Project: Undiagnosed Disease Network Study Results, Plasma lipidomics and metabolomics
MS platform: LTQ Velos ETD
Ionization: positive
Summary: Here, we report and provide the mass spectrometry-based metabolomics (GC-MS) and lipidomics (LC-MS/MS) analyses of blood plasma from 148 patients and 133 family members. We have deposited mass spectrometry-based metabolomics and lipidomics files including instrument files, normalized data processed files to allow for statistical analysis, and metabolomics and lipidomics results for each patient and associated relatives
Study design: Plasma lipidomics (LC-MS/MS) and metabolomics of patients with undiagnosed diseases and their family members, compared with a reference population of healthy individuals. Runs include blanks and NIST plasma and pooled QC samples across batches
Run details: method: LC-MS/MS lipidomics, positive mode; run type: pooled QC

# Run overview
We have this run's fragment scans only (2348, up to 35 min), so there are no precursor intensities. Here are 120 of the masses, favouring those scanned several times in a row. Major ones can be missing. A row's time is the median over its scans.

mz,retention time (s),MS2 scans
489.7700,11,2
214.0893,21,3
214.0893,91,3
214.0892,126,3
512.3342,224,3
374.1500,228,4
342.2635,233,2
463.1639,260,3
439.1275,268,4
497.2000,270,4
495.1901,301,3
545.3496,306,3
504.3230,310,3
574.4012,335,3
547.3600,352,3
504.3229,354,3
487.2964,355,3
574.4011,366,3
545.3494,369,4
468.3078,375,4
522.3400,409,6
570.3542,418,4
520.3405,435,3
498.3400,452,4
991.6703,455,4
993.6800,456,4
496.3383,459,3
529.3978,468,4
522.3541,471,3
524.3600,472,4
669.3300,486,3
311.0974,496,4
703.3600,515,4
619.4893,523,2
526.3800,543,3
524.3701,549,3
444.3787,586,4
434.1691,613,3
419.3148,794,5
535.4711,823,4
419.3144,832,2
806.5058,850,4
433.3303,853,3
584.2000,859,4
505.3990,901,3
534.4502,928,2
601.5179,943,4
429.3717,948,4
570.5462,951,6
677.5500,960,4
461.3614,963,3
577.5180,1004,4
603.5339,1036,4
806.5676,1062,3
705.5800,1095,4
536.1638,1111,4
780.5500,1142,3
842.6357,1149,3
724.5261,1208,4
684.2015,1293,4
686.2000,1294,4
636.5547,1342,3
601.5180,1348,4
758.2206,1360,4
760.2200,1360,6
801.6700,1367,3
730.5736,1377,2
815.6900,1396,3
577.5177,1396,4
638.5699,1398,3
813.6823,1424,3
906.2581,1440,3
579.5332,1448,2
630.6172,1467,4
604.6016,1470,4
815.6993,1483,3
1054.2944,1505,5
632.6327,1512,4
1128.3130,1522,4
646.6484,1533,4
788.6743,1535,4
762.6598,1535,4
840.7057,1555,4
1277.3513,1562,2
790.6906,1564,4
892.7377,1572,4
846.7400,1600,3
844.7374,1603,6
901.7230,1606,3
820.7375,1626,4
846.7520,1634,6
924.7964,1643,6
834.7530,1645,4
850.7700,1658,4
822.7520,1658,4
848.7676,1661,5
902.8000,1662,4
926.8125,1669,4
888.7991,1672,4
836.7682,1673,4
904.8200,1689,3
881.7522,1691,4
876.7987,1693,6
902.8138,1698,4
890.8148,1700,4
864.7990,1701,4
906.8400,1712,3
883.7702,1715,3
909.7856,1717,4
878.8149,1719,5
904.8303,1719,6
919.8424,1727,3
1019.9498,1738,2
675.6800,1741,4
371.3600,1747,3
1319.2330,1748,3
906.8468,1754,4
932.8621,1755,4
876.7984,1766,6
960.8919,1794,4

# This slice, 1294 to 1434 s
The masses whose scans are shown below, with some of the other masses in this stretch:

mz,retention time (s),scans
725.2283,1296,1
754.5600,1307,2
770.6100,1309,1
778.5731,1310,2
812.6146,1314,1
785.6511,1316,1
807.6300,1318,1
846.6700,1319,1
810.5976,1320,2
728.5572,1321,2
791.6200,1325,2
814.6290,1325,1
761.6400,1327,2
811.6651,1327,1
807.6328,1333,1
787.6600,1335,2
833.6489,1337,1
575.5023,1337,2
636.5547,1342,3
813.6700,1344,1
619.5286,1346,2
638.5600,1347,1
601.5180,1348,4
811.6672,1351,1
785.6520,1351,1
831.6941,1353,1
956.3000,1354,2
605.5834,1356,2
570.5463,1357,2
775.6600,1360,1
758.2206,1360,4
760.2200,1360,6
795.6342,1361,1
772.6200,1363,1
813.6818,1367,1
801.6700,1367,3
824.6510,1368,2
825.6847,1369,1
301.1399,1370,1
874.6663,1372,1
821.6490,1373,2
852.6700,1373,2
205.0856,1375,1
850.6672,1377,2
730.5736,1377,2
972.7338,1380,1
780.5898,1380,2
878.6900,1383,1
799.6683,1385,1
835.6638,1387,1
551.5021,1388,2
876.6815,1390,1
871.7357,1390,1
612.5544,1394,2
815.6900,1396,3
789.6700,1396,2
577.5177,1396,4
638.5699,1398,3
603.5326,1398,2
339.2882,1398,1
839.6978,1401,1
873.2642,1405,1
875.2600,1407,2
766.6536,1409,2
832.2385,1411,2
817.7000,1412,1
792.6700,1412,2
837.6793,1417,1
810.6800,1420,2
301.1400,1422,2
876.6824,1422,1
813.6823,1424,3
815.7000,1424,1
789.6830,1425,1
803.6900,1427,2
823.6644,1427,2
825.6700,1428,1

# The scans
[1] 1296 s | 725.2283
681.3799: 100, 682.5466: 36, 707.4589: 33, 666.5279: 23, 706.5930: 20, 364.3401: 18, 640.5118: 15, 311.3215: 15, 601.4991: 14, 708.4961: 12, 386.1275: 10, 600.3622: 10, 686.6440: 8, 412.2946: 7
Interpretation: Ion formula probably C33H41O18+. A better scan would help confirm this. Much of the strong signal is not assigned to this ion.

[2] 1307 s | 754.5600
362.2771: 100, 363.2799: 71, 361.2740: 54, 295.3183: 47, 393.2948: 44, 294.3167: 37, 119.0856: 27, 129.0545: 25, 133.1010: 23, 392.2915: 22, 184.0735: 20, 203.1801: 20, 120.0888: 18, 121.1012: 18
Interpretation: Fragments with one fitting formula: 133.1010 C10H13+, 129.0545 C6H9O3+, 121.1012 C9H13+, 119.0856 C9H11+. No formula scored well. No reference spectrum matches.

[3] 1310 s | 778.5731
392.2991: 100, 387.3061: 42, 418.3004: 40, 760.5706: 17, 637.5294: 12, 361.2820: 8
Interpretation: The ion is C45H81NO7P+. A better scan would help confirm this.

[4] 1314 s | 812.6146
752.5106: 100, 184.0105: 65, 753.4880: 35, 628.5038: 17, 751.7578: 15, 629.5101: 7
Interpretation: The ion is C46H87NO8P+. A better scan would help confirm this. Much of the strong signal is not assigned to this ion.

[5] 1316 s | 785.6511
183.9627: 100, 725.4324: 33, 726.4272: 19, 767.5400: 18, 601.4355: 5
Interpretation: Ion formula probably C45H90N2O6P+. Much of the strong signal is not assigned to this ion.

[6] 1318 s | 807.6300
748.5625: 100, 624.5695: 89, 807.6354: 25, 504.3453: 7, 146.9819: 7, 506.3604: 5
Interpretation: A weak lead: SM 40:2;O2, C45H89N2O6P, [M+Na]+.

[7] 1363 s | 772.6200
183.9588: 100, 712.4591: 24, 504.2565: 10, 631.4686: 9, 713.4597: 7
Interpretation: Ion formula probably C44H87NO7P+. A better scan would help confirm this. Much of the strong signal is not assigned to this ion.

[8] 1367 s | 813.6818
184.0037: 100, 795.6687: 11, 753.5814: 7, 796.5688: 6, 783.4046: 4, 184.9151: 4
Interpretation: Ion formula probably C47H94N2O6P+. A better scan would help confirm this.

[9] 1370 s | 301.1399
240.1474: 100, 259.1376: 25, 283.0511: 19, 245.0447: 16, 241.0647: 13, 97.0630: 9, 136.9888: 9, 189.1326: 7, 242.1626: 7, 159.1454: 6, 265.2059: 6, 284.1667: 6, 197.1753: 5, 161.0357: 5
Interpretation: Ion formula probably C16H22NaO4+. A better scan would help confirm this.
Candidates for C16H22O4 [M+Na]+, with the chance of each:
- Dibutyl phthalate, CCCCOC(=O)c1ccccc1C(=O)OCCCC (0.26)
- other (0.74)

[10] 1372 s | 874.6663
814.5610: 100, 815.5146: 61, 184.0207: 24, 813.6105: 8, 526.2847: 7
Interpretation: Ion formula probably C52H93NO7P+. A better scan would help confirm this. Much of the strong signal is not assigned to this ion.

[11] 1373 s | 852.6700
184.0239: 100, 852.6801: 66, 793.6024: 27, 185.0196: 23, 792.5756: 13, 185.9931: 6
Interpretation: Ion formula probably C50H93NO7P+. The selected precursor is its M+2 isotope peak.

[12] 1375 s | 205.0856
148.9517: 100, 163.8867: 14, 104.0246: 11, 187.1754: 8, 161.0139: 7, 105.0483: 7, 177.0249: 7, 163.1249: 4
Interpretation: Ion formula probably C12H13O3+. A better scan would help confirm this. Much of the strong signal is not assigned to this ion.

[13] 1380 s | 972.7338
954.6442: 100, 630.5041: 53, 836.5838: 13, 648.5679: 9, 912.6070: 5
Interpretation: Ion formula probably C54H102NO13+. A better scan would help confirm this. Much of the strong signal is not assigned to this ion.

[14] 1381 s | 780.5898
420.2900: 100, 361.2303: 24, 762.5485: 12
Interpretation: Ion formula probably C45H83NO7P+. A better scan would help confirm this.

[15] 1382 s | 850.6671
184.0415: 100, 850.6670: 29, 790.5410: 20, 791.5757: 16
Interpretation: Ion formula probably C50H93NO7P+. A better scan would help confirm this. Much of the strong signal is not assigned to this ion.

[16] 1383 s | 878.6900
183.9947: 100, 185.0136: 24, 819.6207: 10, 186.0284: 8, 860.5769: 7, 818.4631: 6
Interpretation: A weak lead: PC O-44:6, C52H94NO7P, [M+H]+. The selected precursor is its M+2 isotope peak.

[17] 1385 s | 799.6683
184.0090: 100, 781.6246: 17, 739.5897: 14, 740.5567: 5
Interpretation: Ion formula probably C46H92N2O6P+. A better scan would help confirm this.

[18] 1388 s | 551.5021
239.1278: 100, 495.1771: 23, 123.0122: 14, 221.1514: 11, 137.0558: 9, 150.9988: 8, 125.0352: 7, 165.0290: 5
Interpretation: The ion is C35H67O4+. A better scan would help confirm this.

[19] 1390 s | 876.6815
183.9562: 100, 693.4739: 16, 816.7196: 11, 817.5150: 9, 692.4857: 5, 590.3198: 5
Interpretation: A weak lead: PC O-44:6, C52H94NO7P, [M+H]+. A better scan would help confirm this.

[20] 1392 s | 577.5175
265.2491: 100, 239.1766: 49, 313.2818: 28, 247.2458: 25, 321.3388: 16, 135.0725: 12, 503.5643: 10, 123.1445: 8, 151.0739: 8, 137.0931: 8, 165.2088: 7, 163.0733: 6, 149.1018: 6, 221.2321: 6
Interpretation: The ion is C37H69O4+. A better scan would help confirm this. Much of the strong signal is not assigned to this ion.

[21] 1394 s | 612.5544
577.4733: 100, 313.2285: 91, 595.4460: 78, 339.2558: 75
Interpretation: The ion is C37H74NO5+. A better scan would help confirm this. Much of the strong signal is not assigned to this ion.

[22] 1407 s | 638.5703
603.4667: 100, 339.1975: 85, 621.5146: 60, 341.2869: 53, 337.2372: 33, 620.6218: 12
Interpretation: Ion formula probably C39H76NO5+. Much of the strong signal is not assigned to this ion.

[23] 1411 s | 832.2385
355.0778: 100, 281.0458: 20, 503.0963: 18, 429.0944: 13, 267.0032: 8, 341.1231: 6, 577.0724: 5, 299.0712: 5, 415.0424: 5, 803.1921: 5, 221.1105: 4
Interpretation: Reads as siloxane background ion. A better scan would help confirm this.

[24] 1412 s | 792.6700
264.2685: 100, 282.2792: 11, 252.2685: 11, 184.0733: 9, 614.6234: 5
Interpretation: Likely the lipid HexCer 42:2;O2 (C48H91NO8, [M+H-H2O]+).

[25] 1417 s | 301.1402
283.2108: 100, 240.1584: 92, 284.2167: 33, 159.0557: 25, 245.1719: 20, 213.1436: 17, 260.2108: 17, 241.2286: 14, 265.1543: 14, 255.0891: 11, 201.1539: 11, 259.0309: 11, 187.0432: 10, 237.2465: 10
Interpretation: The ion is C16H22NaO4+. This ion alone may not settle the call.

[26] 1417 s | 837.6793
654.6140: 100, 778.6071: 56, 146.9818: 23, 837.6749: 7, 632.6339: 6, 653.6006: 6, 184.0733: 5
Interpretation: Neutral losses: C3H9N to 778.6071. Likely the lipid SM 42:1;O2 (C47H95N2O6P, [M+Na]+).

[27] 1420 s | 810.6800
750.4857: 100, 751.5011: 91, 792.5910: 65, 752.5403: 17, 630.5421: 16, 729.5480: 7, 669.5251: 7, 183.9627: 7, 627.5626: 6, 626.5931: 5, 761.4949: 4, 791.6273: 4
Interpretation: Ion formula probably C48H92NO8+. A better scan would help confirm this. Much of the strong signal is not assigned to this ion.

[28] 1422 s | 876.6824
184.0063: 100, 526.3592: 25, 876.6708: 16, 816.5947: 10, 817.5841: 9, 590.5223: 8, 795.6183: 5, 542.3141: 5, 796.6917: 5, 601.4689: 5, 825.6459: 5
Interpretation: Ion formula probably C52H95NO7P+. A better scan would help confirm this.

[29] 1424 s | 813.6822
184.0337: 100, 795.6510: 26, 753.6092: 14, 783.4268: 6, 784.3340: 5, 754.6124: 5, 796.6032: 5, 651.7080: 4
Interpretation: Ion formula probably C47H94N2O6P+. Much of the strong signal is not assigned to this ion.

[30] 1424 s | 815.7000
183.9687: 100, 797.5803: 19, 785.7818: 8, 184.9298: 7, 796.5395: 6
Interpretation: Ion formula probably C47H96N2O6P+. A better scan would help confirm this. Much of the strong signal is not assigned to this ion.

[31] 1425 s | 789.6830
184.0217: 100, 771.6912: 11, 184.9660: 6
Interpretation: Ion formula probably C45H94N2O6P+. A better scan would help confirm this. Much of the strong signal is not assigned to this ion.

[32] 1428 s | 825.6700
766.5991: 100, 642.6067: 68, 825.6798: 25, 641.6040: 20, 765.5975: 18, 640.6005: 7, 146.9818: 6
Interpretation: Neutral losses: C3H9N to 766.5991. Ion formula probably C46H93N2NaO6P+. The selected precursor is its M+2 isotope peak.

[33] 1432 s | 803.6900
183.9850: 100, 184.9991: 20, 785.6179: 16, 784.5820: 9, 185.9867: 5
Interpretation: Ion formula probably C46H94N2O6P+. The selected precursor is its M+2 isotope peak.

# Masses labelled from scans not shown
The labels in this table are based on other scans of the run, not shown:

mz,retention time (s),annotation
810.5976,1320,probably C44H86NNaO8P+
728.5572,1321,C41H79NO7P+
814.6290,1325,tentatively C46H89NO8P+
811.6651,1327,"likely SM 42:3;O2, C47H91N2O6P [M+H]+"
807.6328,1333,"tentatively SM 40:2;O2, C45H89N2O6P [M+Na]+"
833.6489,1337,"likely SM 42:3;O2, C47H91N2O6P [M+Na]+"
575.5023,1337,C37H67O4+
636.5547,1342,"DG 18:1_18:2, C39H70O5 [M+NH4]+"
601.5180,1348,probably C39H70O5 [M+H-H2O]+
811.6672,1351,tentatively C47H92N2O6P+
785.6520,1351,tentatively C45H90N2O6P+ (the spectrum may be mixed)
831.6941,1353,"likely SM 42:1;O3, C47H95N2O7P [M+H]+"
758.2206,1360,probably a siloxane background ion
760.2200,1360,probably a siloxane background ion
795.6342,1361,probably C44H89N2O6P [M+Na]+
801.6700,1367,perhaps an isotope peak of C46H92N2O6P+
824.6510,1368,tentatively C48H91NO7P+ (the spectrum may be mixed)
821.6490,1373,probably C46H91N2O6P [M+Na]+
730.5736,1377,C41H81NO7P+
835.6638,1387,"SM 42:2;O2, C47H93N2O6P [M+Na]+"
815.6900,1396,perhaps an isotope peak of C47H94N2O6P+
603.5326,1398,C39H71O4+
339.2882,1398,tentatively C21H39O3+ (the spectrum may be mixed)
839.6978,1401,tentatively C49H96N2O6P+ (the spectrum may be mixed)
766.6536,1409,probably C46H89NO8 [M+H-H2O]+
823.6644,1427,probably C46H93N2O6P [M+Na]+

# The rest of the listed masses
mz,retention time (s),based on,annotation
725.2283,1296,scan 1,tentatively C33H41O18+ (the spectrum may be mixed)
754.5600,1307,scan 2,unassigned
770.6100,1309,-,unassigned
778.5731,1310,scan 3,probably C45H81NO7P+
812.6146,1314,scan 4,probably C46H87NO8P+ (the spectrum may be mixed)
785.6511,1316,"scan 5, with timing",probably [M+H]+ of the molecule that gives 807.6300 (tentatively SM 40:2;O2)
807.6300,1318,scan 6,"tentatively SM 40:2;O2, C45H89N2O6P [M+Na]+"
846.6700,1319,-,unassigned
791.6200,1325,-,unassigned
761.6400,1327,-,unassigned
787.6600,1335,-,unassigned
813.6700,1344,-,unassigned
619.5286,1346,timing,probably [M+H]+ of the molecule that gives 636.5547 (DG 18:1_18:2)
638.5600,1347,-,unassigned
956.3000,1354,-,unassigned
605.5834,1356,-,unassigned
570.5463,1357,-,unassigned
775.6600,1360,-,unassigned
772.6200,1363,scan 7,tentatively C44H87NO7P+ (the spectrum may be mixed)
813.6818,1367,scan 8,tentatively C47H94N2O6P+
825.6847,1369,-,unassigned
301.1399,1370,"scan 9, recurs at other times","tentatively C16H22NaO4+ (perhaps background, or a peak's tail)"
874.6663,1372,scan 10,tentatively C52H93NO7P+ (the spectrum may be mixed)
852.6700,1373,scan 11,perhaps an isotope peak of C50H93NO7P+
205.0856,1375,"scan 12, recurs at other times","tentatively C12H13O3+ (the spectrum may be mixed) (perhaps background, or a peak's tail)"
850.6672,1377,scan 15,tentatively C50H93NO7P+ (the spectrum may be mixed)
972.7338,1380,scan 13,tentatively C54H102NO13+ (the spectrum may be mixed)
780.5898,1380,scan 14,tentatively C45H83NO7P+
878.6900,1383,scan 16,perhaps an isotope peak of C52H95NO7P+
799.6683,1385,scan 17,tentatively C46H92N2O6P+
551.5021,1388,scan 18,probably C35H67O4+
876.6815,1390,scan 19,"tentatively PC O-44:6, C52H94NO7P [M+H]+"
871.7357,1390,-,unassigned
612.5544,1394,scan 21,probably C37H74NO5+ (the spectrum may be mixed)
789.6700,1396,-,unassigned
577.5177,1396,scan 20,probably C37H69O4+ (the spectrum may be mixed)
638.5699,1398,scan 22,tentatively C39H76NO5+ (the spectrum may be mixed)
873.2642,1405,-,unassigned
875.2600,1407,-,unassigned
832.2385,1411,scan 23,probably a siloxane background ion
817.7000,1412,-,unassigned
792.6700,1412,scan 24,"likely HexCer 42:2;O2, C48H91NO8 [M+H-H2O]+"
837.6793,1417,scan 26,"likely SM 42:1;O2, C47H95N2O6P [M+Na]+"
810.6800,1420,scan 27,tentatively C48H92NO8+ (the spectrum may be mixed)
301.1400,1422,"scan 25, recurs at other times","probably C16H22NaO4+ (perhaps background, or a peak's tail)"
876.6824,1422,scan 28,tentatively C52H95NO7P+
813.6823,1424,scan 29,tentatively C47H94N2O6P+ (the spectrum may be mixed)
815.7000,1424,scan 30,tentatively C47H96N2O6P+ (the spectrum may be mixed)
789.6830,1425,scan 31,tentatively C45H94N2O6P+ (the spectrum may be mixed)
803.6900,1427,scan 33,perhaps an isotope peak of C46H94N2O6P+
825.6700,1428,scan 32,perhaps an isotope peak of C46H93N2NaO6P+

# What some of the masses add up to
- At 1318 s, 2 masses probably come from one molecule, tentatively SM 40:2;O2 (C45H89N2O6P): 807.6300 [M+Na]+ and 785.6511 [M+H]+.
- At 1342 s, 2 masses probably come from one molecule, DG 18:1_18:2 (C39H70O5): 636.5547 [M+NH4]+ and 619.5286 [M+H]+.